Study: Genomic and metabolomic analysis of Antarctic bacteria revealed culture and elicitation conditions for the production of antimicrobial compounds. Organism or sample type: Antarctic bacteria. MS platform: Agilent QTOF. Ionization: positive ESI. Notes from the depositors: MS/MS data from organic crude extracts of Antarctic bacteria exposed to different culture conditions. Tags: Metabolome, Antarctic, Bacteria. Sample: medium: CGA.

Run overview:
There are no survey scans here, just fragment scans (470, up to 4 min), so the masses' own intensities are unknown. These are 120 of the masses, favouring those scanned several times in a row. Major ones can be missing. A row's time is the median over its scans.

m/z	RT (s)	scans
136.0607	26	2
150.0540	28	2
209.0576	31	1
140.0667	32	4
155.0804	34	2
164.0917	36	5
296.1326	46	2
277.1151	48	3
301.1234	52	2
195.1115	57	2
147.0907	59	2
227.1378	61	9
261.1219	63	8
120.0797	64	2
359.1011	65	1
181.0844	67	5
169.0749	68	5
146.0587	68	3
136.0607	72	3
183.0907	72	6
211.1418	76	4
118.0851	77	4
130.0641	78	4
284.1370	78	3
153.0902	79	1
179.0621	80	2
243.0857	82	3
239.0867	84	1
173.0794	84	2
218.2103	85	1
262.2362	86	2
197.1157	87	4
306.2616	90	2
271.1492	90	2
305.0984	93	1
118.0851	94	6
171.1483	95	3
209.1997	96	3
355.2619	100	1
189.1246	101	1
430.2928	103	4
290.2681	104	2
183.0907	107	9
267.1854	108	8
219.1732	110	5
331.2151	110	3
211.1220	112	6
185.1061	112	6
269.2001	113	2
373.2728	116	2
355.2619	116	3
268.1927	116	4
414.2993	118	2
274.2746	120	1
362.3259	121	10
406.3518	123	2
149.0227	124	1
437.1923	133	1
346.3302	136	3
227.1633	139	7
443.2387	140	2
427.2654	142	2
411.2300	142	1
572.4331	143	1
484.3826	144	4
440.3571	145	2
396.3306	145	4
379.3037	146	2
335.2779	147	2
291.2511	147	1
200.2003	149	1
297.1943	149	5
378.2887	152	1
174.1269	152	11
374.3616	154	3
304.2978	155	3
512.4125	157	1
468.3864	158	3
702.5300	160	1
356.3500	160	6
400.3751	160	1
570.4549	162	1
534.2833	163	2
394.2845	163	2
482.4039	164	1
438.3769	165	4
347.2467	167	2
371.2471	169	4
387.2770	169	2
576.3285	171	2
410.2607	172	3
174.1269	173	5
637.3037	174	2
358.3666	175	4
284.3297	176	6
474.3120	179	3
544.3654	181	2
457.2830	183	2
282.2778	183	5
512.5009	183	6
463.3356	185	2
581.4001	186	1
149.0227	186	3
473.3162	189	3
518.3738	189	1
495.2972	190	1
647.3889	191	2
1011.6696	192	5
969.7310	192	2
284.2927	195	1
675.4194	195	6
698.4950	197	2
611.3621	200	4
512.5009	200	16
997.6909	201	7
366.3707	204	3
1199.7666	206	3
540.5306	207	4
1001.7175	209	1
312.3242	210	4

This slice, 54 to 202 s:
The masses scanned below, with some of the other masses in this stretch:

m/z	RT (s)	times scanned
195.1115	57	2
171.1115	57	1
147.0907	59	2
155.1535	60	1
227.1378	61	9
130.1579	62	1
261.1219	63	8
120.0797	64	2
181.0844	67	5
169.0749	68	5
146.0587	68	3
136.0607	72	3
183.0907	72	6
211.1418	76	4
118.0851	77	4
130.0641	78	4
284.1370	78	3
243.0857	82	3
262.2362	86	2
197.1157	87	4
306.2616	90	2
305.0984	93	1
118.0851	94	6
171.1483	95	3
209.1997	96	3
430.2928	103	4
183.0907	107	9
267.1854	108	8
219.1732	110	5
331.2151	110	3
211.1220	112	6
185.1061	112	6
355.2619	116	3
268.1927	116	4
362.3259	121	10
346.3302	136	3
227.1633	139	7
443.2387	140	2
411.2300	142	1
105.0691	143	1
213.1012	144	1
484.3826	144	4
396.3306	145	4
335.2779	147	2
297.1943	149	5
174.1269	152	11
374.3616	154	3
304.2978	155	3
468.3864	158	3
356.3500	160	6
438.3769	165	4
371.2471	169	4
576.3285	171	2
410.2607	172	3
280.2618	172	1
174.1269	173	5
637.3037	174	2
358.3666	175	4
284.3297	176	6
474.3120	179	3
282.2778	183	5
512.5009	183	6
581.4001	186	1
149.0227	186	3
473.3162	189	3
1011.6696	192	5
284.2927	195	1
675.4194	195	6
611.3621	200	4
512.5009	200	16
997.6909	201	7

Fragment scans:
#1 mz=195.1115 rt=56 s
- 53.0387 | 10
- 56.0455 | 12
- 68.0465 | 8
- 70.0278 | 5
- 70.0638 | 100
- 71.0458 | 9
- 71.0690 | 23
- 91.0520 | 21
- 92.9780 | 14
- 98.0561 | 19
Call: Tentatively O=C1C2CCCN2C(=O)C2CCCN12 or a related isomer (C10H14N2O2, [M+H]+). A better scan would help confirm this.
Fragment ions: 53.0387 C4H5+ loss of C6H10N2O2; 70.0278 C3H4NO+ loss of C7H11NO; 70.0638 C4H8N+ loss of C6H7NO2

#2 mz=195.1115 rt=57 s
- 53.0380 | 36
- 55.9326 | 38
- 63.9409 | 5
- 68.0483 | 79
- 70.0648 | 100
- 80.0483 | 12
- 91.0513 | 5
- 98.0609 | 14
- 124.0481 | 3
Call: [M+H]+ of C10H14N2O2; probably O=C1C2CCCN2C(=O)C2CCCN12 or a near isomer.
Fragment ions: 53.0380 C4H5+ loss of C6H10N2O2; 68.0483 C4H6N+ loss of C6H9NO2; 70.0648 C4H8N+ loss of C6H7NO2; 80.0483 C5H6N+ loss of C5H9NO2; 91.0513 C2H7N2O2+ loss of C8H8; 98.0609 C5H8NO+ loss of C5H7NO

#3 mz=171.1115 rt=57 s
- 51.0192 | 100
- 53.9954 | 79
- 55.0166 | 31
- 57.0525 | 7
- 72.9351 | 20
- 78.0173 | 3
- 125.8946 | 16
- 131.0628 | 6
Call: Best ion formula, uncertain: C8H15N2O2+. Some main peaks are unassigned, so the spectrum may be mixed.

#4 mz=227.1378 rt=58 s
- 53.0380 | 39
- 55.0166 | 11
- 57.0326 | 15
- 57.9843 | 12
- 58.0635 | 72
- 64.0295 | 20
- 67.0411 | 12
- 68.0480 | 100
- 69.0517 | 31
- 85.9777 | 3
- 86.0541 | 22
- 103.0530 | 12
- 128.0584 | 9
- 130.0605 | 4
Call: Likely formula C11H18N2O3 ([M+H]+, ion C11H19N2O3+). Likely class: Carboxylic acids and derivatives. A better scan would help confirm this.
Fragment ions: 53.0380 C4H5+ loss of C7H14N2O3; 55.0166 C3H3O+ loss of C8H16N2O2; 57.0326 C3H5O+ loss of C8H14N2O2; 58.0635 C3H8N+ loss of C8H11NO3; 68.0480 C4H6N+ loss of C7H13NO3; 103.0530 C8H7+
Ranked candidates for C11H18N2O3 [M+H]+: cyclo(L-Leu-L-4-Hyp), CC(C)CC1NC(=O)C2CC(O)CN2C1=O, p=0.07; CC(C)CC1NC(=O)C2C(O)CCN2C1=O, p=0.03; other, p=0.90

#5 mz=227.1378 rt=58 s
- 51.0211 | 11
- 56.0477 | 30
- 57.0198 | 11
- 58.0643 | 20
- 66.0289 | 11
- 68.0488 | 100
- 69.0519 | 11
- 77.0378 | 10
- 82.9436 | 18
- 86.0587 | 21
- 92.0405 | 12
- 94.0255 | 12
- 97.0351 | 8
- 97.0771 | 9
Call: Likely formula C11H18N2O3 ([M+H]+, ion C11H19N2O3+).
Fragment ions: 56.0477 C3H6N+ loss of C8H13NO3; 58.0643 C3H8N+ loss of C8H11NO3; 68.0488 C4H6N+ loss of C7H13NO3; 77.0378 C6H5+ loss of C5H14N2O3; 86.0587 C4H8NO+ loss of C7H11NO2; 97.0771 C5H9N2+ loss of C6H10O3
Ranked candidates for C11H18N2O3 [M+H]+: CC(C)CC1NC(=O)C2C(O)CCN2C1=O, p=0.10; cyclo(L-Leu-L-4-Hyp), CC(C)CC1NC(=O)C2CC(O)CN2C1=O, p=0.09; CCC(C)C1NC(=O)C2C(O)CCN2C1=O, p=0.06; CCC(C)C1NC(=O)C2CC(O)CN2C1=O, p=0.04; other, p=0.71

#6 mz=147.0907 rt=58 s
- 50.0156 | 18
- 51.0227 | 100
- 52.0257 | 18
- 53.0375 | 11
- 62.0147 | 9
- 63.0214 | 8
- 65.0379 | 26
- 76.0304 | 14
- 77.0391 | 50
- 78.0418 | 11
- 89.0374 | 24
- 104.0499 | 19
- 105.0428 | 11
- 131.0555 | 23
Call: [M+H]+ of C9H10N2, probably Dimethylbenzimidazole, Cc1cc2nc[nH]c2cc1C.
Fragment ions: 51.0227 C4H3+ loss of C5H8N2; 53.0375 C4H5+ loss of C5H6N2; 63.0214 C5H3+ loss of C4H8N2; 65.0379 C5H5+ loss of C4H6N2; 77.0391 C6H5+ phenyl; 89.0374 C7H5+ loss of C2H6N2; 104.0499 C7H6N+ loss of C2H5N; 105.0428 C6H5N2+ loss of C3H6
Ranked candidates for C9H10N2 [M+H]+: Dimethylbenzimidazole, Cc1cc2nc[nH]c2cc1C, p=0.71; other, p=0.29

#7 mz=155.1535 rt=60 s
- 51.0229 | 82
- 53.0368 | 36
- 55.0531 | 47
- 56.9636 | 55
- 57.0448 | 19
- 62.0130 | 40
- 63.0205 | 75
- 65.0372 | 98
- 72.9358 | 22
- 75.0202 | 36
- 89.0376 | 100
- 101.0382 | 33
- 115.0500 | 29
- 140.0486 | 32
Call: Best ion formula, uncertain: C9H19N2+. Some main peaks are unassigned, so the spectrum may be mixed.

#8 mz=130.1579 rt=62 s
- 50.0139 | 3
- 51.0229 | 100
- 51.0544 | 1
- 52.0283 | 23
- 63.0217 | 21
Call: Composition C8H20N+; not identified further. A better scan would help confirm this.

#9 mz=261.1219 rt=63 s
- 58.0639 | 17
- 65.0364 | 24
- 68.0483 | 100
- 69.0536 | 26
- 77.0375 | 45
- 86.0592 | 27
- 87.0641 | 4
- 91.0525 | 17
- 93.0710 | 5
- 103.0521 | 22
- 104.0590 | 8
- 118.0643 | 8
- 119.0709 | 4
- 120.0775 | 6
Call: Likely formula C14H16N2O3 ([M+H]+, ion C14H17N2O3+). Likely class: Carboxylic acids and derivatives.
Fragment ions: 58.0639 C3H8N+; 68.0483 C4H6N+ loss of C10H11NO3; 77.0375 C6H5+ loss of C8H12N2O3; 86.0592 C4H8NO+ loss of C10H9NO2; 91.0525 C7H7+ loss of C7H10N2O3; 93.0710 C7H9+ loss of C7H8N2O3; 118.0643 C8H8N+ loss of C6H9NO3; 119.0709 C5H11O3+ loss of C9H6N2
Ranked candidates for C14H16N2O3 [M+H]+: cyclo(Phe-4-Hyp), O=C1C(Cc2ccccc2)N=C(O)C2CC(O)CN12, p=0.34; cyclo(-L-Phe-D-6-Hyp), O=C1C(Cc2ccccc2)N=C(O)C2(O)CCCN12, p=0.07; CC12CCC(=O)N1C(Cc1ccccc1)C(=O)N2O, p=0.06; O=C1NC(Cc2ccccc2)C(=O)N2CCC(O)C12, p=0.05; other, p=0.48

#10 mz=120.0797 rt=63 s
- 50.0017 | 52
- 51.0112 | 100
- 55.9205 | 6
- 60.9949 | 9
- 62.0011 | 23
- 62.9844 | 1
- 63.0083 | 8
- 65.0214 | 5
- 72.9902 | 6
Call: Composition C8H10N+; not identified further. May be an in-source fragment.
Fragment ions: 50.0017 C3N+ loss of C5H10; 62.0011 C4N+ loss of C4H10

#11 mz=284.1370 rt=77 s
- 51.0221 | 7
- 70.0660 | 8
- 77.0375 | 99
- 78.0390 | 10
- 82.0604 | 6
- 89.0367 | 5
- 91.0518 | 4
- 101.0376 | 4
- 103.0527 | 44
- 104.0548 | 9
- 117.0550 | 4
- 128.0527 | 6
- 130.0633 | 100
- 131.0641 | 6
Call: Formula C16H17N3O2, ion [M+H]+. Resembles cyclo(L-Trp-L-Pro) (O=C1NC(Cc2c[nH]c3ccccc23)C(=O)N2CCCC12) but not peak for peak; possibly an isomer.
Fragment ions: 51.0221 C4H3+; 70.0660 C4H8N+; 77.0375 C6H5+; 89.0367 C7H5+ loss of C9H13N3O2; 103.0527 C8H7+ loss of C8H11N3O2; 130.0633 C9H8N+ loss of C7H10N2O2

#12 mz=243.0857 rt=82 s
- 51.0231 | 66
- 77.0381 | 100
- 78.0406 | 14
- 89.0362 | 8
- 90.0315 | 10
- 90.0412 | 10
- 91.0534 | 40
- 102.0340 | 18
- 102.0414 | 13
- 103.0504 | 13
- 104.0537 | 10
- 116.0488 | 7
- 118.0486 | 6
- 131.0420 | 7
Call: Tentative: lumichrome (C12H10N4O2, [M+H]+), Cc1cc2nc3[nH]c(=O)[nH]c(=O)c3nc2cc1C, or a close isomer.
Fragment ions: 51.0231 C4H3+ loss of C8H8N4O2; 77.0381 C6H5+ loss of C6H6N4O2; 91.0534 C7H7+ loss of C5H4N4O2; 102.0340 C7H4N+ loss of C5H7N3O2; 116.0488 C8H6N+ loss of C4H5N3O2

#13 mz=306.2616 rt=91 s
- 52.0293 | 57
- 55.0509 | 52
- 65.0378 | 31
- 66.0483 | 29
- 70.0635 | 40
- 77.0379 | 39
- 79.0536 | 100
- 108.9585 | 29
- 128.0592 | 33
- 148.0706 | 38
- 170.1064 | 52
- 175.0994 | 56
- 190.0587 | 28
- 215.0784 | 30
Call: Best ion formula, uncertain: C16H36NO4+. A better scan would help confirm this. Some main peaks are unassigned, so the spectrum may be mixed.

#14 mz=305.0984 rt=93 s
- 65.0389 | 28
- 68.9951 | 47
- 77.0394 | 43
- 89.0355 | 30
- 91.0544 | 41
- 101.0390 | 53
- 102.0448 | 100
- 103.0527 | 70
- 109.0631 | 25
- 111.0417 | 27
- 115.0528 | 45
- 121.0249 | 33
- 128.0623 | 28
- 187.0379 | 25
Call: By mass alone: 101.0390 C8H5+, 91.0544 C7H7+, 65.0389 C5H5+. Commonly read as 91.0544 (benzyl or tropylium), though other structures fit. Tentative formulas, best first: C14H18NaO6+, score 0.17.

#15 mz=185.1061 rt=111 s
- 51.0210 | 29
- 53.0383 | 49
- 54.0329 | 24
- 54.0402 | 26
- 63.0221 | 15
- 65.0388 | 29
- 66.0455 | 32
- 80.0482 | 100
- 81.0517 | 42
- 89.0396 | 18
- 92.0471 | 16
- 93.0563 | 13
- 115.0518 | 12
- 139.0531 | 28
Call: Likely formula C12H12N2 ([M+H]+, ion C12H13N2+).
Fragment ions: 53.0383 C4H5+ loss of C8H8N2; 54.0329 C3H4N+ loss of C9H9N; 63.0221 C5H3+ loss of C7H10N2; 65.0388 C5H5+ loss of C7H8N2; 80.0482 C5H6N+ loss of C7H7N; 89.0396 C7H5+ loss of C5H8N2; 139.0531 C11H7+ loss of CH6N2

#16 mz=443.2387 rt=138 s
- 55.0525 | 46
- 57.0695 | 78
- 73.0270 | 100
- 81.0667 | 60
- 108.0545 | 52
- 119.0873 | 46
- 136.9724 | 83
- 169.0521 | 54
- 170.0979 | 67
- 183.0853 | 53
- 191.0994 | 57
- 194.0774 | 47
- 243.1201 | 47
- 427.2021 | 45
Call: By mass alone: 73.0270 C3H5O2+, 57.0695 C4H9+, 55.0525 C4H7+.

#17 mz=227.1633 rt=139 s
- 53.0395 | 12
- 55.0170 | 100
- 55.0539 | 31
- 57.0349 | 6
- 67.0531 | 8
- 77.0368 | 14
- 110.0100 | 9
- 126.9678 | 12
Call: Likely formula C13H22O3 ([M+H]+, ion C13H23O3+).
Fragment ions: 53.0395 C4H5+ loss of C9H18O3; 55.0170 C3H3O+ loss of C10H20O2; 55.0539 C4H7+ loss of C9H16O3; 57.0349 C3H5O+ loss of C10H18O2; 67.0531 C5H7+ loss of C8H16O3; 77.0368 C6H5+
Ranked candidates for C13H22O3 [M+H]+: 8-ethenoxyoctyl prop-2-enoate, C=COCCCCCCCCOC(=O)C=C, p=0.12; other, p=0.88

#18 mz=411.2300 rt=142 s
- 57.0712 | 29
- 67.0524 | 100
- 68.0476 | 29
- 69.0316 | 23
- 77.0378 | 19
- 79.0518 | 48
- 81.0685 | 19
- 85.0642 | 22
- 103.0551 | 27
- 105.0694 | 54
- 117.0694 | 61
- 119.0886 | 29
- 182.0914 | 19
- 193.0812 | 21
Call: By mass alone: 57.0712 C4H9+.

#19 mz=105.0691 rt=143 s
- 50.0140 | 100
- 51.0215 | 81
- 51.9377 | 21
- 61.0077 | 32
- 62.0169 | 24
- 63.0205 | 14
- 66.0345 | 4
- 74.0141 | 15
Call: Composition C8H9+; not identified further.
Fragment ions: 51.0215 C4H3+ loss of C4H6

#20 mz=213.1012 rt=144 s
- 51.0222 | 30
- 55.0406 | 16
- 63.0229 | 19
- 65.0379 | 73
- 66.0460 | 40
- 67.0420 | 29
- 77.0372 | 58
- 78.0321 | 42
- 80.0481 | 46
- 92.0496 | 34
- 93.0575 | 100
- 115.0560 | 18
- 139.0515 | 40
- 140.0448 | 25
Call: Likely formula C13H12N2O ([M+H]+, ion C13H13N2O+).
Fragment ions: 51.0222 C4H3+ loss of C9H10N2O; 63.0229 C5H3+ loss of C8H10N2O; 65.0379 C5H5+ loss of C8H8N2O; 77.0372 C6H5+ loss of C7H8N2O; 78.0321 C5H4N+ loss of C8H9NO; 80.0481 C5H6N+ loss of C8H7NO; 92.0496 C6H6N+ loss of C7H7NO
Ranked candidates for C13H12N2O [M+H]+: 2-[(E)-(phenylhydrazinylidene)methyl]phenol, Oc1ccccc1C=NNc1ccccc1, p=0.14; 1,3-Diphenylurea, O=C(Nc1ccccc1)Nc1ccccc1, p=0.12; N'-Phenylbenzohydrazide, O=C(NNc1ccccc1)c1ccccc1, p=0.03; other, p=0.71

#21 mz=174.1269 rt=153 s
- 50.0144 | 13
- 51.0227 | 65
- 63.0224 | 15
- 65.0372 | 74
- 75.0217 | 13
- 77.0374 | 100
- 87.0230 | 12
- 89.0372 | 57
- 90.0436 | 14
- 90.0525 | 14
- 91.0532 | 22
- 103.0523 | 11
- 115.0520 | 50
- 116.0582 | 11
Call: Composition C12H16N+; not identified further.
Fragment ions: 51.0227 C4H3+ loss of C8H13N; 63.0224 C5H3+ loss of C7H13N; 65.0372 C5H5+ loss of C7H11N; 77.0374 C6H5+ loss of C6H11N; 89.0372 C7H5+ loss of C5H11N; 91.0532 C7H7+ loss of C5H9N; 103.0523 C8H7+ loss of C4H9N

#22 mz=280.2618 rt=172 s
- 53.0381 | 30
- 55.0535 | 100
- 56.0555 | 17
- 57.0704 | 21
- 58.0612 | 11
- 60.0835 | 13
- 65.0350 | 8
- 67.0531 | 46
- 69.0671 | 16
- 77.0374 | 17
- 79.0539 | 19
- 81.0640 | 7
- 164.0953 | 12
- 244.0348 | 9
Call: Composition C18H34NO+; not identified further.
Fragment ions: 53.0381 C4H5+; 55.0535 C4H7+; 57.0704 C4H9+; 67.0531 C5H7+; 77.0374 C6H5+; 79.0539 C6H7+

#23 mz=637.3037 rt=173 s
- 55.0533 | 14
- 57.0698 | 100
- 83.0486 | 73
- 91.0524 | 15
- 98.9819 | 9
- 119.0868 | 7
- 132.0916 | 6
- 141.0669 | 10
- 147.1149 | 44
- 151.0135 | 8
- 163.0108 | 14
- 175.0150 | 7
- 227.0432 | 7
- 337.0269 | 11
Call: C23H46N6NaO13+ fits the precursor's mass; [M+Na]+ of C23H46N6O13. Structure not assigned.
Fragment ions: 55.0533 C4H7+; 57.0698 C4H9+; 83.0486 C5H7O+; 119.0868 C9H11+

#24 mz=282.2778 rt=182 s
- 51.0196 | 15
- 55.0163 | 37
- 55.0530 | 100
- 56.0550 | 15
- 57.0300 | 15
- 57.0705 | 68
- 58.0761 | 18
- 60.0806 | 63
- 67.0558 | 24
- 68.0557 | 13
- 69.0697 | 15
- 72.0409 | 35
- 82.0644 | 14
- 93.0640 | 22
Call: Composition C18H36NO+; not identified further.
Fragment ions: 55.0163 C3H3O+; 55.0530 C4H7+; 57.0705 C4H9+; 60.0806 C3H10N+; 69.0697 C5H9+; 82.0644 C5H8N+

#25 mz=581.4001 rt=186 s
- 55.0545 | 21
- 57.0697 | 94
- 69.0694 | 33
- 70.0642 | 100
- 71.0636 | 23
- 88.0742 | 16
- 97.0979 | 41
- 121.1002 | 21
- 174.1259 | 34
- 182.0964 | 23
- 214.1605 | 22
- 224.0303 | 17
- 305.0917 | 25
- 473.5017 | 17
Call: By mass alone: 88.0742 C4H10NO+, 70.0642 C4H8N+, 69.0694 C5H9+, 57.0697 C4H9+, 55.0545 C4H7+. Commonly read as 70.0642 (proline immonium), though other structures fit.

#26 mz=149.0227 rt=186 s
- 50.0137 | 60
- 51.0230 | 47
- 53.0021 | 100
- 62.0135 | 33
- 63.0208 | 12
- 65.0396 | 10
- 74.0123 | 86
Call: Composition C8H5O3+; not identified further.
Fragment ions: 51.0230 C4H3+ loss of C4H2O3; 53.0021 C3HO+ loss of C5H4O2; 65.0396 C5H5+ loss of C3O3

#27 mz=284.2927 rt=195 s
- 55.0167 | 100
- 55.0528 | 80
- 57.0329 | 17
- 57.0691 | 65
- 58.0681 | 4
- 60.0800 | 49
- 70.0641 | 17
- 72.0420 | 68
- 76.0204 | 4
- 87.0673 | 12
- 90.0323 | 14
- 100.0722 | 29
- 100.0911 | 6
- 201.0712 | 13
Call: Composition C18H38NO+; not identified further.
Fragment ions: 55.0167 C3H3O+; 55.0528 C4H7+; 57.0329 C3H5O+; 57.0691 C4H9+; 60.0800 C3H10N+; 70.0641 C4H8N+

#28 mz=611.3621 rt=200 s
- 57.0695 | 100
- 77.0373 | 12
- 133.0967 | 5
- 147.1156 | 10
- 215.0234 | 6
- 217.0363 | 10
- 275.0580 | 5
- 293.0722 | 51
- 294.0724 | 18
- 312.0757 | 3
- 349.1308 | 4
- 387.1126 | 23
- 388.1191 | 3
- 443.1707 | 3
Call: Likely formula C40H51O3P ([M+H]+, ion C40H52O3P+).
Fragment ions: 57.0695 C4H9+; 77.0373 C6H5+; 147.1156 C11H15+; 387.1126 C24H20O3P+
Ranked candidates for C40H51O3P [M+H]+: CC(C)(C)c1ccc(OP(=O)(Oc2ccc(C(C)(C)C)cc2C(C)(C)C)c2ccc(-c3ccccc3)cc2)c(C(C)(C)C)c1, p=0.07; CC(C)(C)c1ccc(OP(Oc2ccccc2-c2ccccc2)Oc2ccc(C(C)(C)C)cc2C(C)(C)C)c(C(C)(C)C)c1 (in silico), p=0.05; CC(C)(C)c1ccc(OP(Oc2ccc(-c3ccccc3)cc2)Oc2ccc(C(C)(C)C)cc2C(C)(C)C)c(C(C)(C)C)c1 (in silico), p=0.03; other, p=0.85

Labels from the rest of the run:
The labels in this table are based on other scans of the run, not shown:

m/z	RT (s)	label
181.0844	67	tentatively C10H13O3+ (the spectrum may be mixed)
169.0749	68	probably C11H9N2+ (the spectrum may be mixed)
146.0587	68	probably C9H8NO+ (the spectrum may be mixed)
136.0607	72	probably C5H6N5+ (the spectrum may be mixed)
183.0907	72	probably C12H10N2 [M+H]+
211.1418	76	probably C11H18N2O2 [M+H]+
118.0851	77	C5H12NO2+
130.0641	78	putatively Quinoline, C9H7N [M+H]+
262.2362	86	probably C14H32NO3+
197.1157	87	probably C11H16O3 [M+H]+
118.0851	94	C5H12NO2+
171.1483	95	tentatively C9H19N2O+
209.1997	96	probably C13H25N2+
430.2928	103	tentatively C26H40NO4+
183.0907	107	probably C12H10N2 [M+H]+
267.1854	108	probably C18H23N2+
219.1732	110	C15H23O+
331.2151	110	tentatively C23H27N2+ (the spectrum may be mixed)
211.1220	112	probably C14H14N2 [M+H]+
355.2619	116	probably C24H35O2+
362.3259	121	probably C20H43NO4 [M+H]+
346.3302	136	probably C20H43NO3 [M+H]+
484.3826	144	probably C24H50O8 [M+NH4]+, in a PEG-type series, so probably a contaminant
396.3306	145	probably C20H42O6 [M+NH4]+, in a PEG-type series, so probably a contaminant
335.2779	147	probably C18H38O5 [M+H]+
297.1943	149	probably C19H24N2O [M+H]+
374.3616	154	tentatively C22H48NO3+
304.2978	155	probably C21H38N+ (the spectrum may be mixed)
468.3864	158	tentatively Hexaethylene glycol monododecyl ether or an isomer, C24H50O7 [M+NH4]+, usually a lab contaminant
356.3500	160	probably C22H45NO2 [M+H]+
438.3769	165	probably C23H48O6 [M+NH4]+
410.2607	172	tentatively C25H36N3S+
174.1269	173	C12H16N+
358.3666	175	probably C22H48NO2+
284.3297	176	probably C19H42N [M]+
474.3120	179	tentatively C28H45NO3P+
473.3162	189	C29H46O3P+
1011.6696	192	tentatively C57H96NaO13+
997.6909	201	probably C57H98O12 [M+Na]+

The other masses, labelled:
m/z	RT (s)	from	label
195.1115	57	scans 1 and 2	likely O=C1C2CCCN2C(=O)C2CCCN12 or an isomer, C10H14N2O2 [M+H]+
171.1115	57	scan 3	tentatively C8H15N2O2+ (the spectrum may be mixed)
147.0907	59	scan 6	likely Dimethylbenzimidazole, C9H10N2 [M+H]+
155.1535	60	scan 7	tentatively C9H19N2+ (the spectrum may be mixed)
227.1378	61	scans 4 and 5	probably C11H18N2O3 [M+H]+
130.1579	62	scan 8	probably C8H20N+
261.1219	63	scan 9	probably C14H16N2O3 [M+H]+
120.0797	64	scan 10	C8H10N+
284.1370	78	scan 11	tentatively cyclo(L-Trp-L-Pro) or an isomer, C16H17N3O2 [M+H]+
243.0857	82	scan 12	tentatively lumichrome or an isomer, C12H10N4O2 [M+H]+
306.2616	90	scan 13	tentatively C16H36NO4+ (the spectrum may be mixed)
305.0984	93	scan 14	not assigned
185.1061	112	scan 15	probably C12H12N2 [M+H]+
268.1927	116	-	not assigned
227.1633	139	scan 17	probably C13H22O3 [M+H]+
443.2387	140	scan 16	not assigned
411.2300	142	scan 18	not assigned
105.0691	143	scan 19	C8H9+
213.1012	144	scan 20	probably C13H12N2O [M+H]+
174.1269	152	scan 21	C12H16N+
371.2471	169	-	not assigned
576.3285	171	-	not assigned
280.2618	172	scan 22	C18H34NO+
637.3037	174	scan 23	probably C23H46N6O13 [M+Na]+
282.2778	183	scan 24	C18H36NO+
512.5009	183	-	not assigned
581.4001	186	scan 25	not assigned
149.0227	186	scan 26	C8H5O3+
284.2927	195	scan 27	C18H38NO+
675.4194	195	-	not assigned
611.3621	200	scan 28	probably C40H51O3P [M+H]+
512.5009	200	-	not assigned